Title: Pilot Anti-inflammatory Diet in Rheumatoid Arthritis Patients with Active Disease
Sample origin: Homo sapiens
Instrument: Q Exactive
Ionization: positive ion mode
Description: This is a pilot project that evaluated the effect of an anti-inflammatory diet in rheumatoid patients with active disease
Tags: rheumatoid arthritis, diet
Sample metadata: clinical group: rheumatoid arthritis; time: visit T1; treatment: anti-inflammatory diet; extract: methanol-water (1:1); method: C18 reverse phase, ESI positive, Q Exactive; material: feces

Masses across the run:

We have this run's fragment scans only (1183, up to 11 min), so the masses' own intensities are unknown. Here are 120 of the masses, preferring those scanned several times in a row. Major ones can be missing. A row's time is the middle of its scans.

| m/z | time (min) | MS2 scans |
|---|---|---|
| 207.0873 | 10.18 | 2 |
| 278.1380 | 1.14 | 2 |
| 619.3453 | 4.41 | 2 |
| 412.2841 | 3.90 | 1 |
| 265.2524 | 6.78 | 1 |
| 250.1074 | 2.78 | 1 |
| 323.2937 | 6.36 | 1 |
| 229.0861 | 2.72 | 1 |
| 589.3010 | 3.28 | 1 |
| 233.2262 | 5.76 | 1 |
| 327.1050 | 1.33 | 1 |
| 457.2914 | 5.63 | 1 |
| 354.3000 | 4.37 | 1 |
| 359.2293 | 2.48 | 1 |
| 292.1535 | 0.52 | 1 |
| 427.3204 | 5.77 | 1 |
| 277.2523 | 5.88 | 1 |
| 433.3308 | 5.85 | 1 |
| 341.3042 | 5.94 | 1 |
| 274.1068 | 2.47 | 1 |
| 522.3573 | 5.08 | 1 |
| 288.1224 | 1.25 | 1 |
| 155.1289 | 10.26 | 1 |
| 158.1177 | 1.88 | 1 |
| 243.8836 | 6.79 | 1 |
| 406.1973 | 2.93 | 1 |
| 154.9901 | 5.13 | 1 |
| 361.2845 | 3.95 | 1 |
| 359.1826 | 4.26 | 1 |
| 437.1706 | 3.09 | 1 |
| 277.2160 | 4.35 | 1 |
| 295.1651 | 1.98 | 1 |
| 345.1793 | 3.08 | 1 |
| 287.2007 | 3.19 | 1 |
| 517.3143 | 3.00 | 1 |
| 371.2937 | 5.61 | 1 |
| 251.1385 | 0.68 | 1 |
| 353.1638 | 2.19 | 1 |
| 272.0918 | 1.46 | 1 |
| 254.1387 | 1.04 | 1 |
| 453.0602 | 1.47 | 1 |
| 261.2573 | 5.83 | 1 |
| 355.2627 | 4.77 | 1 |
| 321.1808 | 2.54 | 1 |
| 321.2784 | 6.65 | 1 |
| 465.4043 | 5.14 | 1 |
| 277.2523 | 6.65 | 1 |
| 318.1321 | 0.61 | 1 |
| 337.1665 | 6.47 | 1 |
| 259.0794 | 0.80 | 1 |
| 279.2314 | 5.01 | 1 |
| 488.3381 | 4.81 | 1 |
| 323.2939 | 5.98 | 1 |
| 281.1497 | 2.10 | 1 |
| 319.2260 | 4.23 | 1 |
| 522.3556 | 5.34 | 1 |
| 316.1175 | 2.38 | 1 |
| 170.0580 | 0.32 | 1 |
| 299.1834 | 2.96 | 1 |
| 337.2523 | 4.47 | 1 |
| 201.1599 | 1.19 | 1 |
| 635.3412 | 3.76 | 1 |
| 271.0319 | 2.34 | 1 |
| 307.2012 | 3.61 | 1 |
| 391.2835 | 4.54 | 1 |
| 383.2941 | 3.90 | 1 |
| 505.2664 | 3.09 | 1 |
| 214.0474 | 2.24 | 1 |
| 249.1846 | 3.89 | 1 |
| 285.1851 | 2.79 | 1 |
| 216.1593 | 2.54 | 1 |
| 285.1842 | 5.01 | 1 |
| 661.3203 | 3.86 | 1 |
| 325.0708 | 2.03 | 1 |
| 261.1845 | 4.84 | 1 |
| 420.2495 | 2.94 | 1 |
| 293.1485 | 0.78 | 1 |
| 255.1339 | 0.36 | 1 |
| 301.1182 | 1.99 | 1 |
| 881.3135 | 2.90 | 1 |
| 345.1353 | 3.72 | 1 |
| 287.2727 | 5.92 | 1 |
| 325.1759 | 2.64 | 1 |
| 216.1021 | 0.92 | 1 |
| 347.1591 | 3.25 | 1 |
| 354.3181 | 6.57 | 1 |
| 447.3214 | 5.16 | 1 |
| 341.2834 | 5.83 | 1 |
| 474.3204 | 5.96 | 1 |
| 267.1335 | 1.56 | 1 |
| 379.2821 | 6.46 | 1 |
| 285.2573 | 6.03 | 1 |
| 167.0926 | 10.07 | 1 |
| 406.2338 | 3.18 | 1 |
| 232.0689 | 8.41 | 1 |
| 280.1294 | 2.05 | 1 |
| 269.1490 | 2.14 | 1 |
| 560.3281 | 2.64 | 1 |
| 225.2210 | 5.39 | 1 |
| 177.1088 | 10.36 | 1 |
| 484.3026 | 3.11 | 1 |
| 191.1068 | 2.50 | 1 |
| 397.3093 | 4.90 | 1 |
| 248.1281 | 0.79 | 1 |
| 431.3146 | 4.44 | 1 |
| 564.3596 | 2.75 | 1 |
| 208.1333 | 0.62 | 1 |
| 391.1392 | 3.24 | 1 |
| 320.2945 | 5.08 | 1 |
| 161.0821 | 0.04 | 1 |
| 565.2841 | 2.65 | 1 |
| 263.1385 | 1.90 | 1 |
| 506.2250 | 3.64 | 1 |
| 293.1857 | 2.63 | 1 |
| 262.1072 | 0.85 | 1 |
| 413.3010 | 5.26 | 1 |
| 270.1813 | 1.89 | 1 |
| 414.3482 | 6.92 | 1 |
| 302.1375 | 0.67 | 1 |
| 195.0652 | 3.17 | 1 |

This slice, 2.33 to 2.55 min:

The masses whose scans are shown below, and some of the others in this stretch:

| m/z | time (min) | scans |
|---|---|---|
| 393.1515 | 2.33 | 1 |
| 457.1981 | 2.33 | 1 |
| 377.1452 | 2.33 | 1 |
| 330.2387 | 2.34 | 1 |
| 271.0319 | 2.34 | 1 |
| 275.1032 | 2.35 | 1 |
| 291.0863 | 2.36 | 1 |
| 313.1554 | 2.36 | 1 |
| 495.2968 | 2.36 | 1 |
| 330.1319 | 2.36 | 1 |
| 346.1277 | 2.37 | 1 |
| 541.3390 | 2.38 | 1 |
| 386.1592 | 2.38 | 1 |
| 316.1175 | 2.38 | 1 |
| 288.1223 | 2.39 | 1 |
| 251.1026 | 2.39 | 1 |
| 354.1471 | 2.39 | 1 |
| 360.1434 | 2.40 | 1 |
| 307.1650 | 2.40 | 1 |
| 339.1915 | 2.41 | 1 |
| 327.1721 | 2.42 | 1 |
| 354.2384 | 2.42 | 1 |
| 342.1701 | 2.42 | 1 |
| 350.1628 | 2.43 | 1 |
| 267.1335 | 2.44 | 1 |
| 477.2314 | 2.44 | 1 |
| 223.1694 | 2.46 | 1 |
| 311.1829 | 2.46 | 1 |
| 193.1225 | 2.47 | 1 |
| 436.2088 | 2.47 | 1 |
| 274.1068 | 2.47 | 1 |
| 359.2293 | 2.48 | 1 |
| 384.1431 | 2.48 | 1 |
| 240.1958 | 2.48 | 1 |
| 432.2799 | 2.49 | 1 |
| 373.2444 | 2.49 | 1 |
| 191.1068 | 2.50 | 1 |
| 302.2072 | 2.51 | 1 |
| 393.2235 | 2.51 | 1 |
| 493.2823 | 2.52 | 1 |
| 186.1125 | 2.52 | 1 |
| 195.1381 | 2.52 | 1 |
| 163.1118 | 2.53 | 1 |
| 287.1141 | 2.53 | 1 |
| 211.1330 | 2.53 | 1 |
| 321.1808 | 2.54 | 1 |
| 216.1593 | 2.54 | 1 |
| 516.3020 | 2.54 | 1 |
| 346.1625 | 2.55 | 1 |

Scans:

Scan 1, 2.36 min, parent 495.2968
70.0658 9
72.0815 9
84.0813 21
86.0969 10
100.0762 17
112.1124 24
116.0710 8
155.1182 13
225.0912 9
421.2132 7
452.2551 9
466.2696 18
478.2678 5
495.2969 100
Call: Ion C28H39N4O4+, likely [M+H]+ of C28H38N4O4; structure open. Likely class: Macrolactams.
Fragment ions: 70.0658: C4H8N+ | 72.0815: C4H10N+ | 84.0813: C5H10N+ | 86.0969: C5H12N+ | 100.0762: C5H10NO+ | 112.1124: C7H14N+ | 116.0710: C5H10NO2+ | 155.1182: C8H15N2O+ | 225.0912: C15H13O2+ | 421.2132: C25H29N2O4+ (loss of C3H10N2) | 452.2551: C26H34N3O4+ (loss of C2H5N) | 466.2696: C27H36N3O4+ (loss of CH3N) | 495.2969: precursor
Chance of each structure for C28H38N4O4 [M+H]+: 17% O=C1CC2NCCCNCCCCN(CCCN1)C(=O)CCc1ccc(O)c(c1)Oc1ccc2cc1 (in silico) | 3% O=C1CC2NCCCNCCCCN(CCCN1)C(=O)C(Cc1ccc(O)cc1)c1cc2ccc1O (in silico) | 80% none of these

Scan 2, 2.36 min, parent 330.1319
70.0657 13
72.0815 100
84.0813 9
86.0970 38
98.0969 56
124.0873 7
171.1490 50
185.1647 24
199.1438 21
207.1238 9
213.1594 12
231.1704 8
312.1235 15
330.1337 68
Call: By mass alone: 124.0873 C6H10N3+, 98.0969 C6H12N+, 86.0970 C5H12N+, 84.0813 C5H10N+, 72.0815 C4H10N+, 70.0657 C4H8N+. Often a marker: 86.0970 (leucine or isoleucine immonium); isomers are possible.

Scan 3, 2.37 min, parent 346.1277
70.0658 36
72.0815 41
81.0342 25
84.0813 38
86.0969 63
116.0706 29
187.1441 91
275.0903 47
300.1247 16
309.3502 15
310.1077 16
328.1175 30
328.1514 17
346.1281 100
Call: Losses from the precursor: H2O to 328.1175, 2 H2O to 310.1077. By mass alone: 116.0706 C5H10NO2+, 86.0969 C5H12N+, 84.0813 C5H10N+, 81.0342 C5H5O+, 72.0815 C4H10N+, 70.0658 C4H8N+. Often a marker: 86.0969 (leucine or isoleucine immonium), 84.0813 (lysine or pipecolate immonium), 70.0658 (proline immonium); isomers are possible.

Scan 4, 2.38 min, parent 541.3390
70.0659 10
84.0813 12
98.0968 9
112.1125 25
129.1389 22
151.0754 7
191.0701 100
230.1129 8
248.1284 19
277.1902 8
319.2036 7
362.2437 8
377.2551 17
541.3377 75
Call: Ion C30H45N4O5+, likely [M+H]+ of C30H44N4O5; structure open.
Fragment ions: 70.0659: C4H8N+ | 84.0813: C5H10N+ | 98.0968: C6H12N+ | 112.1125: C7H14N+ | 129.1389: C7H17N2+ | 151.0754: C9H11O2+ | 191.0701: C11H11O3+ | 230.1129: C9H16N3O4+ | 248.1284: C14H18NO3+ | 362.2437: C20H32N3O3+ | 377.2551: C20H33N4O3+ | 541.3377: precursor

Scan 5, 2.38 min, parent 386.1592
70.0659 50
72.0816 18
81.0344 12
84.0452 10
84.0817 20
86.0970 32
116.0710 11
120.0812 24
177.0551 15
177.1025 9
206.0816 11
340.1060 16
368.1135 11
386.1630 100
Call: By mass alone: 120.0812 C8H10N+, 116.0710 C5H10NO2+, 86.0970 C5H12N+, 70.0659 C4H8N+. Often a marker: 120.0812 (phenylalanine immonium), 86.0970 (leucine or isoleucine immonium), 70.0659 (proline immonium); isomers are possible.

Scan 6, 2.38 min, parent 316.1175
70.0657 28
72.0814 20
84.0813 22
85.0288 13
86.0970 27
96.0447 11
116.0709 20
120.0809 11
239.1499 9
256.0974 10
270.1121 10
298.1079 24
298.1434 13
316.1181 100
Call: Tentative composition C17H18NO5+.
Fragment ions: 70.0657: C4H8N+ | 72.0814: C4H10N+ | 84.0813: C5H10N+ | 85.0288: C4H5O2+ | 86.0970: C5H12N+ | 96.0447: C5H6NO+ | 116.0709: C5H10NO2+ | 120.0809: C8H10N+ | 256.0974: C15H14NO3+ (loss of C2H4O2) | 270.1121: C16H16NO3+ (loss of CH2O2) | 298.1079: C17H16NO4+ (loss of H2O) | 316.1181: precursor

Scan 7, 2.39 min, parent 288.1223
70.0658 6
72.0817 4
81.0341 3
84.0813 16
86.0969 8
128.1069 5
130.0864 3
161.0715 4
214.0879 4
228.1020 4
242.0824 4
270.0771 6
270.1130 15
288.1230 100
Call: Tentative composition C16H18NO4+. A better scan would help confirm this.
Fragment ions: 70.0658: C4H8N+ | 72.0817: C4H10N+ | 81.0341: C5H5O+ | 84.0813: C5H10N+ | 86.0969: C5H12N+ | 130.0864: C6H12NO2+ | 228.1020: C14H14NO2+ (loss of C2H4O2) | 242.0824: C14H12NO3+ (loss of C2H6O) | 270.1130: C16H16NO3+ (loss of H2O) | 288.1230: precursor

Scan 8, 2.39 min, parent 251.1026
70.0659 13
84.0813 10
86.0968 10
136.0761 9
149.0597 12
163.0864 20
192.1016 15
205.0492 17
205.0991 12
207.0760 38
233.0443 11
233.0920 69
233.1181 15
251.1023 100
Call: Composition C12H15N2O4+; not identified further.
Fragment ions: 70.0659: C4H8N+ | 84.0813: C5H10N+ | 136.0761: C8H10NO+ | 149.0597: C9H9O2+ | 163.0864: C9H11N2O+ (loss of C3H4O3) | 192.1016: C11H14NO2+ (loss of CHNO2) | 205.0492: C11H9O4+ (loss of CH6N2) | 207.0760: C10H11N2O3+ (loss of C2H4O) | 233.0920: C12H13N2O3+ (loss of H2O) | 251.1023: precursor

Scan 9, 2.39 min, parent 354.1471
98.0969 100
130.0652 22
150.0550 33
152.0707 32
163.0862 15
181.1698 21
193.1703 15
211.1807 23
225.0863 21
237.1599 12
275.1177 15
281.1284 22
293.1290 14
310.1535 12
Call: By mass alone: 152.0707 C8H10NO2+, 130.0652 C9H8N+, 98.0969 C6H12N+. Often a marker: 130.0652 (indole methylene); isomers are possible.

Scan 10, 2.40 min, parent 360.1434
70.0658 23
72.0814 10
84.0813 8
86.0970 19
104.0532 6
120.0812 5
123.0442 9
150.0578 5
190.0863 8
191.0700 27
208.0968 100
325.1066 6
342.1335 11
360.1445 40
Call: Tentative composition C19H22NO6+. A better scan would help confirm this.
Fragment ions: 70.0658: C4H8N+ | 72.0814: C4H10N+ | 84.0813: C5H10N+ | 86.0970: C5H12N+ | 120.0812: C8H10N+ | 123.0442: C7H7O2+ | 190.0863: C11H12NO2+ | 191.0700: C11H11O3+ | 208.0968: C11H14NO3+ | 325.1066: C19H17O5+ (loss of H2O + NH3) | 342.1335: C19H20NO5+ (loss of H2O) | 360.1445: precursor
Chance of each structure for C19H21NO6 [M+H]+: 27% COCCCN1C(=O)C(=Cc2ccc3c(c2)OCO3)C(C(=O)OC)=C1C | 12% COC(=O)C1=C(C)NC(C)=C(C(=O)OC)C1c1ccc(C(=O)OC)cc1 | 61% none of these

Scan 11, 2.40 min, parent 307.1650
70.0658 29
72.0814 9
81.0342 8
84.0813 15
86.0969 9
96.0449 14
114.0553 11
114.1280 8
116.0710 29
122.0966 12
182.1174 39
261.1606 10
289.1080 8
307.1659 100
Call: Composition C16H23N2O4+; not identified further. Likely class: Carboxylic acids and derivatives. A better scan would help confirm this.
Fragment ions: 70.0658: C4H8N+ | 72.0814: C4H10N+ | 81.0342: C5H5O+ | 84.0813: C5H10N+ | 86.0969: C5H12N+ | 96.0449: C5H6NO+ | 114.0553: C5H8NO2+ | 114.1280: C7H16N+ | 116.0710: C5H10NO2+ | 122.0966: C8H12N+ | 182.1174: C10H16NO2+ | 261.1606: C15H21N2O2+ (loss of CH2O2) | 307.1659: precursor

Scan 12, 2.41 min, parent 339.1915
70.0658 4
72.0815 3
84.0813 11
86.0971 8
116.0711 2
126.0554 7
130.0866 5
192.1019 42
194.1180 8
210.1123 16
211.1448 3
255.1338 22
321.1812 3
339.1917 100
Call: Tentative composition C17H27N2O5+.
Fragment ions: 70.0658: C4H8N+ | 72.0815: C4H10N+ | 84.0813: C5H10N+ | 86.0971: C5H12N+ | 116.0711: C5H10NO2+ | 126.0554: C6H8NO2+ | 130.0866: C6H12NO2+ | 192.1019: C11H14NO2+ | 194.1180: C11H16NO2+ | 210.1123: C11H16NO3+ | 211.1448: C11H19N2O2+ | 255.1338: C12H19N2O4+ (loss of C5H8O) | 321.1812: C17H25N2O4+ (loss of H2O) | 339.1917: precursor

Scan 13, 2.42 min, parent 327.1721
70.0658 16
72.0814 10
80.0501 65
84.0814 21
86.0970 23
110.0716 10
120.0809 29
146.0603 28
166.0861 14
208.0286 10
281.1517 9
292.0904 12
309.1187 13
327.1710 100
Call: By mass alone: 120.0809 C8H10N+, 110.0716 C5H8N3+, 86.0970 C5H12N+, 84.0814 C5H10N+, 80.0501 C5H6N+, 72.0814 C4H10N+, 70.0658 C4H8N+. Often a marker: 120.0809 (phenylalanine immonium), 110.0716 (histidine immonium), 86.0970 (leucine or isoleucine immonium); isomers are possible.

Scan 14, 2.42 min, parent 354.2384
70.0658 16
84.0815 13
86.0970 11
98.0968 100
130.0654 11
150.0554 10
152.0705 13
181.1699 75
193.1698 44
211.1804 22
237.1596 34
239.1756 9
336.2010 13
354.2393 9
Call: Ion C18H32N3O4+, likely [M+H]+ of C18H31N3O4; structure open.
Fragment ions: 70.0658: C4H8N+ | 84.0815: C5H10N+ | 86.0970: C5H12N+ | 98.0968: C6H12N+ | 130.0654: C9H8N+ | 150.0554: C8H8NO2+ | 152.0705: C8H10NO2+ | 181.1699: C11H21N2+ | 193.1698: C12H21N2+ | 211.1804: C12H23N2O+ | 237.1596: C13H21N2O2+ | 239.1756: C13H23N2O2+ | 354.2393: precursor

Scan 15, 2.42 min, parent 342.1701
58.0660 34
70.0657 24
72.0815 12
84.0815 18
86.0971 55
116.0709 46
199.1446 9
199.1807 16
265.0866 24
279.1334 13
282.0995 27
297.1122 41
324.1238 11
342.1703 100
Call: Ion C20H24NO4+, likely [M]+ of C20H24NO4; structure open.
Fragment ions: 58.0660: C3H8N+ | 70.0657: C4H8N+ | 72.0815: C4H10N+ | 84.0815: C5H10N+ | 86.0971: C5H12N+ | 116.0709: C5H10NO2+ | 265.0866: C17H13O3+ | 297.1122: C18H17O4+ (loss of C2H7N) | 342.1703: precursor
Chance of each structure: 11% Magnoflorine, COc1cc2c3c(c1[O-])-c1c(ccc(OC)c1O)CC3[N+](C)(C)CC2 as [M]+ | 7% COc1cc2c(cc1O)CC1c3c(cc(O)c(OC)c3-2)CC[N+]1(C)C as [M]+ | 6% CCN1CCc2cc(OC)c(O)c3c2C1Cc1cc(O)c(OC)cc1-3 as [M+H]+ | 5% COc1ccc2c(c1O)-c1c(OC)c(O)cc3c1C(C2)[N+](C)(C)CC3 as [M]+ | 4% COc1cc2c3c(c1O)-c1c(ccc(O)c1OC)CC3[N+](C)(C)CC2 as [M]+ | 67% none of these

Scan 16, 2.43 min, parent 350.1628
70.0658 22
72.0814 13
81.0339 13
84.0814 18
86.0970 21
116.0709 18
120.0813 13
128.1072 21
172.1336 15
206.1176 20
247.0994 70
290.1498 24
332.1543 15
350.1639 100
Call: Ion C18H25ClN3O2+, likely [M+H]+ of C18H24ClN3O2; structure open.
Fragment ions: 70.0658: C4H8N+ | 72.0814: C4H10N+ | 81.0339: C5H5O+ | 84.0814: C5H10N+ | 86.0970: C5H12N+ | 116.0709: C5H10NO2+ | 120.0813: C8H10N+ | 128.1072: C7H14NO+ | 172.1336: C9H18NO2+ | 206.1176: C12H16NO2+ | 247.0994: C14H16ClN2+ | 350.1639: precursor
Chance of each structure for C18H24ClN3O2 [M+H]+: 11% CCN(CCCC(C)Nc1ccnc2cccc(Cl)c12)CC(=O)O (in silico) | 7% CC(=O)OCCNCCCC(C)Nc1ccnc2cc(Cl)ccc12 (in silico) | 82% none of these

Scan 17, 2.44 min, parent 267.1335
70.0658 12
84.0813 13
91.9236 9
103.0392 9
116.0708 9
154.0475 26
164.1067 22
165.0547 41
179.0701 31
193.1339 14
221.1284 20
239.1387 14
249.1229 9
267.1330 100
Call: Ion C13H19N2O4+, likely [M+H]+ of C13H18N2O4; structure open.
Fragment ions: 70.0658: C4H8N+ | 84.0813: C5H10N+ | 103.0392: C4H7O3+ | 116.0708: C5H10NO2+ | 164.1067: C10H14NO+ | 165.0547: C9H9O3+ | 179.0701: C10H11O3+ (loss of C3H8N2O) | 193.1339: C11H17N2O+ (loss of C2H2O3) | 221.1284: C12H17N2O2+ (loss of CH2O2) | 239.1387: C12H19N2O3+ (loss of CO) | 249.1229: C13H17N2O3+ (loss of H2O) | 267.1330: precursor

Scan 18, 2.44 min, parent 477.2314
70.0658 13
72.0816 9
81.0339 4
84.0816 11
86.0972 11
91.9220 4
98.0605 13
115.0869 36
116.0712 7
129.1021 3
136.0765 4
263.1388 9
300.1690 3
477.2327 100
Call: By mass alone: 136.0765 C8H10NO+, 129.1021 C6H13N2O+, 116.0712 C5H10NO2+, 115.0869 C5H11N2O+, 98.0605 C5H8NO+, 81.0339 C5H5O+, 70.0658 C4H8N+. Often a marker: 70.0658 (proline immonium); isomers are possible.

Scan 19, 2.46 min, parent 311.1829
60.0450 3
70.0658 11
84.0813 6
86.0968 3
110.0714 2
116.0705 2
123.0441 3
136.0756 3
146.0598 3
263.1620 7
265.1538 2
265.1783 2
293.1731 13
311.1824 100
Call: Candidate ion formulas, none certain: C13H23N6O3+, score 0.73. Top candidate: [M+H]+ of C13H22N6O3. Assuming C13H23N6O3+: assigned ions: 293.1731 C13H21N6O2+, 265.1783 C12H21N6O+, 263.1620 C12H19N6O+, 146.0598 C9H8NO+, 136.0756 C8H10NO+, 123.0441 C7H7O2+, 116.0705 C5H10NO2+, 110.0714 C5H8N3+, 86.0968 C5H12N+, 84.0813 C5H10N+, 70.0658 C4H8N+, 60.0450 C2H6NO+. Losses from the precursor: H2O to 293.1731, CH2O2 to 265.1783.

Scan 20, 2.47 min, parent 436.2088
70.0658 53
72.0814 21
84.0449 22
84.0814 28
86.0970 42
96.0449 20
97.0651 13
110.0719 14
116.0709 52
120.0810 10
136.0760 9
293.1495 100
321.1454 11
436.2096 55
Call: By mass alone: 136.0760 C8H10NO+, 120.0810 C8H10N+, 116.0709 C5H10NO2+, 97.0651 C6H9O+, 96.0449 C5H6NO+, 86.0970 C5H12N+, 84.0814 C5H10N+, 84.0449 C4H6NO+, 72.0814 C4H10N+, 70.0658 C4H8N+. Often a marker: 86.0970 (leucine or isoleucine immonium), 84.0814 (lysine or pipecolate immonium), 84.0449 (glutamate or glutamine fragment); isomers are possible.

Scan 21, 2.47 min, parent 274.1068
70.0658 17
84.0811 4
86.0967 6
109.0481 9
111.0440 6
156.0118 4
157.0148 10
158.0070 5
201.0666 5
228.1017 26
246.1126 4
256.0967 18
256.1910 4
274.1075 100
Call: Tentative composition C15H16NO4+.
Fragment ions: 70.0658: C4H8N+ | 84.0811: C5H10N+ | 111.0440: C6H7O2+ | 228.1017: C14H14NO2+ (loss of CH2O2) | 246.1126: C14H16NO3+ (loss of CO) | 256.0967: C15H14NO3+ (loss of H2O) | 274.1075: precursor

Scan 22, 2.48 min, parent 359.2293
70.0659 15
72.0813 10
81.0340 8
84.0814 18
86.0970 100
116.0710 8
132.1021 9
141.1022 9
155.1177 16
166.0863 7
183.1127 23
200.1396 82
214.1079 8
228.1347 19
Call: Tentatively Asn-Ile-Leu, CCC(C)C(NC(=O)C(N)CC(N)=O)C(=O)NC(CC(C)C)C(=O)O or a related isomer (C16H30N4O5, [M+H]+). Likely class: Polypeptides.
Fragment ions: 70.0659: C4H8N+ | 72.0813: C4H10N+ | 81.0340: C5H5O+ | 84.0814: C5H10N+ | 86.0970: C5H12N+ | 116.0710: C5H10NO2+ | 132.1021: C6H14NO2+ | 141.1022: C7H13N2O+ | 155.1177: C8H15N2O+ | 166.0863: C9H12NO2+ | 183.1127: C9H15N2O2+ | 200.1396: C9H18N3O2+ | 214.1079: C10H16NO4+ | 228.1347: C10H18N3O3+

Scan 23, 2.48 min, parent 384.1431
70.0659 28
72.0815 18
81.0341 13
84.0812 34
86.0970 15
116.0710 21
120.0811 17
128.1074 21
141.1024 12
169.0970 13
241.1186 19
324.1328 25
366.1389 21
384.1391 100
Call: By mass alone: 141.1024 C7H13N2O+, 128.1074 C7H14NO+, 120.0811 C8H10N+, 116.0710 C5H10NO2+, 86.0970 C5H12N+, 84.0812 C5H10N+, 81.0341 C5H5O+, 72.0815 C4H10N+, 70.0659 C4H8N+. Often a marker: 120.0811 (phenylalanine immonium), 86.0970 (leucine or isoleucine immonium), 84.0812 (lysine or pipecolate immonium); isomers are possible.

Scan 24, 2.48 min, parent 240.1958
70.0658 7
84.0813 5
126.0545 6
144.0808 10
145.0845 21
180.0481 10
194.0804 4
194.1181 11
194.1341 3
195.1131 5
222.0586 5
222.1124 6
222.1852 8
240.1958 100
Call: Tentative composition C14H26NO2+.

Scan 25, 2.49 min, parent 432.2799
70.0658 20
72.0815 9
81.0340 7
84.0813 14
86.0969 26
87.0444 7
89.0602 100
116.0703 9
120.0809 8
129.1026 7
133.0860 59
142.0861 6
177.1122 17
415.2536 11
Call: Composition C18H42NO10+; not identified further. Likely class: Organooxygen compounds.
Fragment ions: 81.0340: C5H5O+ | 87.0444: C4H7O2+ | 89.0602: C4H9O2+ | 133.0860: C6H13O3+ | 177.1122: C8H17O4+ | 415.2536: C18H39O10+ (loss of NH3)

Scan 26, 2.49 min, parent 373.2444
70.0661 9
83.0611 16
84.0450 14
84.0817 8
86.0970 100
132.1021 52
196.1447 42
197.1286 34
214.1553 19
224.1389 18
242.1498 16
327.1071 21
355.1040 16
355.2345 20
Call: Ion C17H33N4O5+, likely [M+H]+ of C17H32N4O5; structure open.
Fragment ions: 70.0661: C4H8N+ | 83.0611: C4H7N2+ | 84.0450: C4H6NO+ | 84.0817: C5H10N+ | 86.0970: C5H12N+ | 132.1021: C6H14NO2+ | 196.1447: C10H18N3O+ | 197.1286: C10H17N2O2+ | 214.1553: C10H20N3O2+ | 224.1389: C11H18N3O2+ | 242.1498: C11H20N3O3+ | 355.2345: C17H31N4O4+ (loss of H2O)
Chance of each structure for C17H32N4O5 [M+H]+: 8% Gln-Ile-Leu, CCC(C)C(NC(=O)C(N)CCC(N)=O)C(=O)NC(CC(C)C)C(=O)O | 5% Gln-Leu-Ile, CCC(C)C(NC(=O)C(CC(C)C)NC(=O)C(N)CCC(N)=O)C(=O)O | 5% Gln-Leu-Leu, CC(C)CC(NC(=O)C(CC(C)C)NC(=O)C(N)CCC(N)=O)C(=O)O | 82% none of these

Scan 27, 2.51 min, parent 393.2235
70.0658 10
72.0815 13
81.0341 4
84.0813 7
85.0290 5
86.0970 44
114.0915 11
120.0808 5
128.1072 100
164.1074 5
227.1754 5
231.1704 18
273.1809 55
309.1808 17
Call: Ion C17H33N2O8+, likely [M+H]+ of C17H32N2O8; structure open. Likely class: Carboxylic acids and derivatives.
Fragment ions: 70.0658: C4H8N+ | 72.0815: C4H10N+ | 81.0341: C5H5O+ | 84.0813: C5H10N+ | 85.0290: C4H5O2+ | 86.0970: C5H12N+ | 114.0915: C6H12NO+ | 120.0808: C8H10N+ | 128.1072: C7H14NO+ | 164.1074: C10H14NO+ | 227.1754: C12H23N2O2+ | 231.1704: C11H23N2O3+ | 273.1809: C13H25N2O4+ | 309.1808: C16H25N2O4+

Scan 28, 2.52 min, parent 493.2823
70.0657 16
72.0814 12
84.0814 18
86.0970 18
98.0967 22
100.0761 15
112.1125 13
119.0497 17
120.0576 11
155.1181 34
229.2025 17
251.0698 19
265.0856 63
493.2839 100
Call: Tentatively O=C1C2c3cc(ccc3OC2c2ccc(O)cc2)C2CC(O)=NCCCN1CCCCNCCCN2 or a related isomer (C28H36N4O4, [M+H]+). Likely class: 2-arylbenzofuran flavonoids.
Fragment ions: 70.0657: C4H8N+ | 72.0814: C4H10N+ | 84.0814: C5H10N+ | 86.0970: C5H12N+ | 98.0967: C6H12N+ | 100.0761: C5H10NO+ | 112.1125: C7H14N+ | 119.0497: C8H7O+ | 120.0576: C8H8O+• | 155.1181: C8H15N2O+ | 229.2025: C11H25N4O+ | 251.0698: C16H11O3+ | 265.0856: C17H13O3+ | 493.2839: precursor
Chance of each structure for C28H36N4O4 [M+H]+: 37% O=C1C2c3cc(ccc3OC2c2ccc(O)cc2)C2CC(O)=NCCCN1CCCCNCCCN2 | 8% O=C1CC2NCCCCNCCCN(CCCN1)C(=O)C1c3cc2ccc3OC1c1ccc(O)cc1 | 8% O=C1CC2NCCCNCCCCN(CCCN1)C(=O)C=Cc1ccc(O)c(c1)Oc1ccc2cc1 | 6% O=C1CC2NCCCNCCCCN(CCCN1)C(=O)C1c3c(cccc32)OC1c1ccc(O)cc1 | 41% none of these

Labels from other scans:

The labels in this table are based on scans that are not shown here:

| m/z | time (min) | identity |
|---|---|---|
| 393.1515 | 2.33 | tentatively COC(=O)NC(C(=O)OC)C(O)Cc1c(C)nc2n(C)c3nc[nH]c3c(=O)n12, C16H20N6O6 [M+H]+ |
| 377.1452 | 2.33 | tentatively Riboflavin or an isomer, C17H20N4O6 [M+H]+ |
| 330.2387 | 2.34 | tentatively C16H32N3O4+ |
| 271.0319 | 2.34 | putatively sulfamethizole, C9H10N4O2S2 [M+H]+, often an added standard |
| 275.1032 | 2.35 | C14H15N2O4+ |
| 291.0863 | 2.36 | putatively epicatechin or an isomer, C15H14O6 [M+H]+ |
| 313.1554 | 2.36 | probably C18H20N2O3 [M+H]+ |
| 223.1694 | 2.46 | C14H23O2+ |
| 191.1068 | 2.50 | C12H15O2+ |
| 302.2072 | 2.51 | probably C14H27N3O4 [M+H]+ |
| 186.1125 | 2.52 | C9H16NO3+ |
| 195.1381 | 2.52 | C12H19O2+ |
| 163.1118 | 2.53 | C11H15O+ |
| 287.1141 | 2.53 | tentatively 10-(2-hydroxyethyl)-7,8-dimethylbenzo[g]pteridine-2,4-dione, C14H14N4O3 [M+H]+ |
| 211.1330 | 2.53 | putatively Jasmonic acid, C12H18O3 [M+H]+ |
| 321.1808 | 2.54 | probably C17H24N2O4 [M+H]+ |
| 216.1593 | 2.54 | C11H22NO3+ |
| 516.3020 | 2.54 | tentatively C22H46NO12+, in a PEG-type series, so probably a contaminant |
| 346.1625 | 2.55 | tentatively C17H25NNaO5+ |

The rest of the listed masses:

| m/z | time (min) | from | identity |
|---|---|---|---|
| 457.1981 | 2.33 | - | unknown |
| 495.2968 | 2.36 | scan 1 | probably C28H38N4O4 [M+H]+ |
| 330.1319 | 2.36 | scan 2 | unknown |
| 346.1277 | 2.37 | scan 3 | unknown |
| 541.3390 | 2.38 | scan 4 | probably C30H44N4O5 [M+H]+ |
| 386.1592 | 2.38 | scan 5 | unknown |
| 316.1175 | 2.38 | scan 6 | tentatively C17H18NO5+ |
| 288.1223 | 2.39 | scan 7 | tentatively C16H18NO4+ |
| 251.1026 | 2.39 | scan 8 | C12H15N2O4+ |
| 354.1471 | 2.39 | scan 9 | unknown |
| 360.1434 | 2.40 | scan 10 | tentatively C19H22NO6+ |
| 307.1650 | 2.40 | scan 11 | probably C16H23N2O4+ |
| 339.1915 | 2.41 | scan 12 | tentatively C17H27N2O5+ |
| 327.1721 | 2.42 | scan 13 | unknown |
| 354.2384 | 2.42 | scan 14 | probably C18H31N3O4 [M+H]+ |
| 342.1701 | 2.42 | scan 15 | probably C20H24NO4 [M]+ |
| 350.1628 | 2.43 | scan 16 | probably C18H24ClN3O2 [M+H]+ |
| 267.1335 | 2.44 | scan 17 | probably C13H18N2O4 [M+H]+ |
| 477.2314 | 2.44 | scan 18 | unknown |
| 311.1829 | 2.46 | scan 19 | unknown |
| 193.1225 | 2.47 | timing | probably [M+H-H2O]+ of the molecule that gives 211.1330 (putatively Jasmonic acid) |
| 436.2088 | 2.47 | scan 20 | unknown |
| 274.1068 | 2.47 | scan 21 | tentatively C15H16NO4+ |
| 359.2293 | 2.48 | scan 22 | tentatively Asn-Ile-Leu or an isomer, C16H30N4O5 [M+H]+ |
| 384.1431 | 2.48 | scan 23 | unknown |
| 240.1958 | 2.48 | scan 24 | tentatively C14H26NO2+ |
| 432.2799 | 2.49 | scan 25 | C18H42NO10+ |
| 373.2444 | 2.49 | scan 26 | probably C17H32N4O5 [M+H]+ |
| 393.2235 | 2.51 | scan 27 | probably C17H32N2O8 [M+H]+ |
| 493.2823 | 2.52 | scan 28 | tentatively O=C1C2c3cc(ccc3OC2c2ccc(O)cc2)C2CC(O)=NCCCN1CCCCNCCCN2 or an isomer, C28H36N4O4 [M+H]+ |

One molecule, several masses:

- At 2.53 min, 2 masses probably come from one molecule, putatively Jasmonic acid (C12H18O3): 211.1330 [M+H]+ and 193.1225 [M+H-H2O]+.